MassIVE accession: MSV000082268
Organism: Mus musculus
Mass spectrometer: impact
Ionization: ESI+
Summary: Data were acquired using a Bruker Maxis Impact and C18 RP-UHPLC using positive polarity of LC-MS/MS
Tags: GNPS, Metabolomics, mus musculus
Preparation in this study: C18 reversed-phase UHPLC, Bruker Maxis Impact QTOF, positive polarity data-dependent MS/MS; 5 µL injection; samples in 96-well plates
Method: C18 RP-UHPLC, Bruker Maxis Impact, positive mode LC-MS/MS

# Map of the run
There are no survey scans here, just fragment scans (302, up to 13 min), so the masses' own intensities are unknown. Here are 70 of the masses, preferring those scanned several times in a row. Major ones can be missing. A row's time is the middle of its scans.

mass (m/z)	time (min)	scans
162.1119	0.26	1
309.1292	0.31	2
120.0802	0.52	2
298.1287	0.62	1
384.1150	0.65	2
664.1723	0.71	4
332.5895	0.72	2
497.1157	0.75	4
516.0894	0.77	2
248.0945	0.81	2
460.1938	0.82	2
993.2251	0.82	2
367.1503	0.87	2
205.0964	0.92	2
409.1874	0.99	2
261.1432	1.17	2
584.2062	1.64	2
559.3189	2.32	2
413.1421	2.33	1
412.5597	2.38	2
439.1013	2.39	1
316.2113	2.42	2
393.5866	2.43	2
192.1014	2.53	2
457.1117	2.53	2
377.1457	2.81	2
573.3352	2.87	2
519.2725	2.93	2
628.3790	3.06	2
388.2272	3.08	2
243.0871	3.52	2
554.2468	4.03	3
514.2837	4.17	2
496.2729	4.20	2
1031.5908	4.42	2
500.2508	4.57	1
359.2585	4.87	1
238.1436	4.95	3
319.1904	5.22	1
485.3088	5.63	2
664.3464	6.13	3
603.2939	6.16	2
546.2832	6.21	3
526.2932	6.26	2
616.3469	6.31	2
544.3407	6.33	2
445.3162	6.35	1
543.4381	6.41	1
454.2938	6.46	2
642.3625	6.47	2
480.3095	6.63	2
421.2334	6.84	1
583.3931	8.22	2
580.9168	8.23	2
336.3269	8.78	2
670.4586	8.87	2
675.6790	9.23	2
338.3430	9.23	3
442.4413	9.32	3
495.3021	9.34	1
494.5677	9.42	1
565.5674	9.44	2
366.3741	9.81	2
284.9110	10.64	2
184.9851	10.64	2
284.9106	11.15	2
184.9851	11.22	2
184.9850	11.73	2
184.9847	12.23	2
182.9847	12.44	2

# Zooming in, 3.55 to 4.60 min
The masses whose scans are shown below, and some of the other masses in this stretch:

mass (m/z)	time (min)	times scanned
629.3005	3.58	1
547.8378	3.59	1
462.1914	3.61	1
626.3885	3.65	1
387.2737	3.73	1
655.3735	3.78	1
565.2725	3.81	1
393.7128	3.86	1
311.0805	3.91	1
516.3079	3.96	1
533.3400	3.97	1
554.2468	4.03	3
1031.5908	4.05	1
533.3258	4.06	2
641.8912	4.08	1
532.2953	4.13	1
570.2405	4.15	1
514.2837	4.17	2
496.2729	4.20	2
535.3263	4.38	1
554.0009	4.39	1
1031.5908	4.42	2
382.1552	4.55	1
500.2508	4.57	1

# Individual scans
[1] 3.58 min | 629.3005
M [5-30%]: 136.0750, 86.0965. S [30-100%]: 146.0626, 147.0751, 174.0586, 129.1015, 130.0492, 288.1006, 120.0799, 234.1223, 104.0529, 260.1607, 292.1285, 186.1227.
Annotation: By mass alone: 147.0751 C5H11N2O3+, 130.0492 C5H8NO3+, 120.0799 C8H10N+, 86.0965 C5H12N+. Commonly read as 120.0799 (phenylalanine immonium), 86.0965 (leucine or isoleucine immonium), though other structures fit.

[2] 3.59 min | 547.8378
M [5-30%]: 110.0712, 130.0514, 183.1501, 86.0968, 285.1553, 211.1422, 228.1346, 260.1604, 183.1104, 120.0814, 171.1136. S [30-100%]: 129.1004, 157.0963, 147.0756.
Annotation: By mass alone: 147.0756 C5H11N2O3+, 120.0814 C8H10N+, 86.0968 C5H12N+.

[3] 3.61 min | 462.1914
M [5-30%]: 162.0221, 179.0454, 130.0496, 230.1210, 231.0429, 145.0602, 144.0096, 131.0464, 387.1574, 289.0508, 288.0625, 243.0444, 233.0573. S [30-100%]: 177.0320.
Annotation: C19H32N3O8S+; most likely C19H31N3O8S as [M+H]+. No structure assigned. Likely class: Carboxylic acids and derivatives.
Fragment ions: 130.0496 = C5H8NO3+; 145.0602 = C5H9N2O3+; 162.0221 = C5H8NO3S+; 179.0454 = C8H7N2O3+; 230.1210 = C11H20NO2S+; 233.0573 = C8H13N2O4S+; 288.0625 = C10H14N3O5S+; 387.1574 = C17H27N2O6S+

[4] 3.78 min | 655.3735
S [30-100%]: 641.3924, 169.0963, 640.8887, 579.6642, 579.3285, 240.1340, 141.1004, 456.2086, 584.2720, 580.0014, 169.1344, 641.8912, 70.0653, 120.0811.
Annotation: By mass alone: 120.0811 C8H10N+, 70.0653 C4H8N+. Commonly read as 120.0811 (phenylalanine immonium), 70.0653 (proline immonium), though other structures fit.

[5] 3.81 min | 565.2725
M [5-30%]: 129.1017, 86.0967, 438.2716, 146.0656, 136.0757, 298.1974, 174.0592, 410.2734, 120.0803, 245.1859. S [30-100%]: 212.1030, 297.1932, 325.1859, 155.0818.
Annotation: By mass alone: 136.0757 C8H10NO+, 120.0803 C8H10N+, 86.0967 C5H12N+. Commonly read as 86.0967 (leucine or isoleucine immonium), though other structures fit.

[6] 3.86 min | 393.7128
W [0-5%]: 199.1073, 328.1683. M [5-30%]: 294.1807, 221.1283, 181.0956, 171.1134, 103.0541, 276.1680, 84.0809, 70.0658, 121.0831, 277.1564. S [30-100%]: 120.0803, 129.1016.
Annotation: By mass alone: 120.0803 C8H10N+, 103.0541 C8H7+, 84.0809 C5H10N+, 70.0658 C4H8N+. Commonly read as 120.0803 (phenylalanine immonium), though other structures fit.

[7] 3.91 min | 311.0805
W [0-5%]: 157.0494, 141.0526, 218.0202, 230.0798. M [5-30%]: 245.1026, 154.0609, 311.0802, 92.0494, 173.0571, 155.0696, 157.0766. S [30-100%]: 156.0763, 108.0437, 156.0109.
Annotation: Likely Sulfadimethoxine, COc1cc(NS(=O)(=O)c2ccc(N)cc2)nc(OC)n1 (C12H14N4O4S, [M+H]+). Likely class: Benzene and substituted derivatives.
Possible structures for C12H14N4O4S [M+H]+ (probability): Sulfadimethoxine, COc1cc(NS(=O)(=O)c2ccc(N)cc2)nc(OC)n1 (79%); sulphamoprine, COc1cc(OC)nc(NS(=O)(=O)c2ccc(N)cc2)n1 (9%); Sulfadoxine, COc1ncnc(NS(=O)(=O)c2ccc(N)cc2)c1OC (5%); other (7%)
Fragment ions: 92.0494 = C6H6N+ (*c1ccc(N)cc1); 108.0437 = C6H6NO+; 154.0609 = C6H8N3O2+ (*Nc1cc(OC)nc(OC)n1); 155.0696 = C8H11O3+; 156.0109 = C6H6NO2S+ (*S(=O)(=O)c1ccc(N)cc1); 156.0763 = C6H10N3O2+ (*Nc1cc(OC)nc(OC)n1); 157.0766 = C10H9N2+; 245.1026 = C12H13N4O2+; 311.0802 = C12H15N4O4S+ (precursor)

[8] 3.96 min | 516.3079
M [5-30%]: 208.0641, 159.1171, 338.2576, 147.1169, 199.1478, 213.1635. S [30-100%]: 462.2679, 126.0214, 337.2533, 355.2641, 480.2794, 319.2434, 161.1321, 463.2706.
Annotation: By mass alone: 161.1321 C12H17+, 159.1171 C12H15+, 147.1169 C11H15+.

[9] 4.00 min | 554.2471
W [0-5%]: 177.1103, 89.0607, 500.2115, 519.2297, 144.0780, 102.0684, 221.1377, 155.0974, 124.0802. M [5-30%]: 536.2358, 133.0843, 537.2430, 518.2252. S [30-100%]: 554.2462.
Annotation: Losses from the precursor: H2O to 536.2358, 2 H2O to 518.2252, 3 H2O to 500.2115. Tentative formulas, best first: C27H35F3N3O6+ 0.11.

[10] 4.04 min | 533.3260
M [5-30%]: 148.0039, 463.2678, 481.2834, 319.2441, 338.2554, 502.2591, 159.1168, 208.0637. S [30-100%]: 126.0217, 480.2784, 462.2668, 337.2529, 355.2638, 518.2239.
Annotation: [M+NH4]+ of C26H45NO7S; probably taurohyocholic acid, CC(CCC(=O)NCCS(=O)(=O)O)C1CCC2C3C(O)C(O)C4CC(O)CCC4(C)C3CCC12C or a near isomer. Likely class: Steroids and steroid derivatives.
Possible structures for C26H45NO7S [M+NH4]+ (probability): taurohyocholic acid, CC(CCC(=O)NCCS(=O)(=O)O)C1CCC2C3C(O)C(O)C4CC(O)CCC4(C)C3CCC12C (18%); CC(CCC(=O)NCCS(=O)(=O)O)C1CCC2C3(O)CCC4CC(O)CCC4(C)C3CC(O)C12C (6%); other (76%)
Fragment ions: 126.0217 = C2H8NO3S+; 159.1168 = C12H15+; 208.0637 = C7H14NO4S+; 319.2441 = C21H35S+; 462.2668 = C26H40NO4S+; 480.2784 = C26H42NO5S+

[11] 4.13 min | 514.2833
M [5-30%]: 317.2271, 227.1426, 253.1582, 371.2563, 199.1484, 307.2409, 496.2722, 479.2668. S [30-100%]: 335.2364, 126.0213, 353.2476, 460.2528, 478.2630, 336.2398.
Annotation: Likely 7-oxo-taurodeoxycholate, CC(CCC(=O)NCCS(=O)(=O)O)C1CCC2C3C(=O)CC4CC(O)CCC4(C)C3CC(O)C12C (C26H43NO7S, [M+H]+). Likely class: Steroids and steroid derivatives.
Possible structures for C26H43NO7S [M+H]+ (probability): 7-oxo-taurodeoxycholate, CC(CCC(=O)NCCS(=O)(=O)O)C1CCC2C3C(=O)CC4CC(O)CCC4(C)C3CC(O)C12C (70%); other (30%)
Fragment ions: 126.0213 = C2H8NO3S+; 199.1484 = C15H19+; 227.1426 = C16H19O+; 253.1582 = C18H21O+; 307.2409 = C23H31+; 335.2364 = C24H31O+; 371.2563 = C24H35O3+; 460.2528 = C26H38NO4S+; 478.2630 = C26H40NO5S+; 496.2722 = C26H42NO6S+

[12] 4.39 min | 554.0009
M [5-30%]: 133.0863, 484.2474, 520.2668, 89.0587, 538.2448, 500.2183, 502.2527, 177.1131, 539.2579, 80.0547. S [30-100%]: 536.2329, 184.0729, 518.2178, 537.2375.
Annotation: By mass alone: 133.0863 C6H13O3+, 89.0587 C4H9O2+. Commonly read as 133.0863 (polyethylene glycol unit), 89.0587 (polyethylene glycol unit), though other structures fit.

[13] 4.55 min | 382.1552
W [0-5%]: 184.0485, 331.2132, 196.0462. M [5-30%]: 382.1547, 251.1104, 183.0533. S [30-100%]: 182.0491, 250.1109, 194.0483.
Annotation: Likely CSc1nc(NCC=C(C)C)c2ncn(C3OC(CO)C(O)C3O)c2n1 (C16H23N5O4S, [M+H]+). Likely class: Purine nucleosides.
Possible structures for C16H23N5O4S [M+H]+ (probability): CSc1nc(NCC=C(C)C)c2ncn(C3OC(CO)C(O)C3O)c2n1 (75%); other (25%)
Fragment ions: 182.0491 = C6H8N5S+; 250.1109 = C11H16N5S+ (*n1cnc2c(NCC=C(C)C)nc(SC)nc21); 382.1547 = C16H24N5O4S+ (precursor)

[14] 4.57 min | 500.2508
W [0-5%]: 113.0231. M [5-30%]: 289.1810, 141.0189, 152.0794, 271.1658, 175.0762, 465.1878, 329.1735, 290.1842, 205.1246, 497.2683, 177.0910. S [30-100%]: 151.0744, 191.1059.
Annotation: The ion is C24H38NO10+. A better scan would help confirm this.
Fragment ions: 113.0231 = C5H5O3+; 151.0744 = C9H11O2+; 177.0910 = C11H13O2+; 191.1059 = C12H15O2+; 289.1810 = C21H23N+•

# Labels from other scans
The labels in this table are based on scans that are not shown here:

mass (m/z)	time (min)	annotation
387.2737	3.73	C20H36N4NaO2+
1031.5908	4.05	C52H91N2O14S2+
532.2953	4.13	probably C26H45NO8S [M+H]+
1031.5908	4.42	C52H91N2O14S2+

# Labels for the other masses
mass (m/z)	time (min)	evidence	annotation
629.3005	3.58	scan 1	no label
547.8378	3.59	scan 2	no label
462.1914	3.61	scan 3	probably C19H31N3O8S [M+H]+
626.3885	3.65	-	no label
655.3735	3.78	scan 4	no label
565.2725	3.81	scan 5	no label
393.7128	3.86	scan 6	no label
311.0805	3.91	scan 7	likely Sulfadimethoxine, C12H14N4O4S [M+H]+, often an added standard
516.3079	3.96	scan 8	no label
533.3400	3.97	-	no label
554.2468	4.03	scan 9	no label
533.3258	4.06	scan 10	likely taurohyocholic acid or an isomer, C26H45NO7S [M+NH4]+
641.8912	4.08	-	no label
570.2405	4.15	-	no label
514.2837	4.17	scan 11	likely 7-oxo-taurodeoxycholate, C26H43NO7S [M+H]+
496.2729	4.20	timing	probably [M+H-H2O]+ of the molecule that gives 514.2837 (likely 7-oxo-taurodeoxycholate)
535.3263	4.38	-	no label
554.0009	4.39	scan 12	no label
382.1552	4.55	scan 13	likely CSc1nc(NCC=C(C)C)c2ncn(C3OC(CO)C(O)C3O)c2n1, C16H23N5O4S [M+H]+
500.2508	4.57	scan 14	probably C24H38NO10+

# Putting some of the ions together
- At 4.17 min, 2 masses probably come from one molecule, likely 7-oxo-taurodeoxycholate (C26H43NO7S): 514.2837 [M+H]+ and 496.2729 [M+H-H2O]+.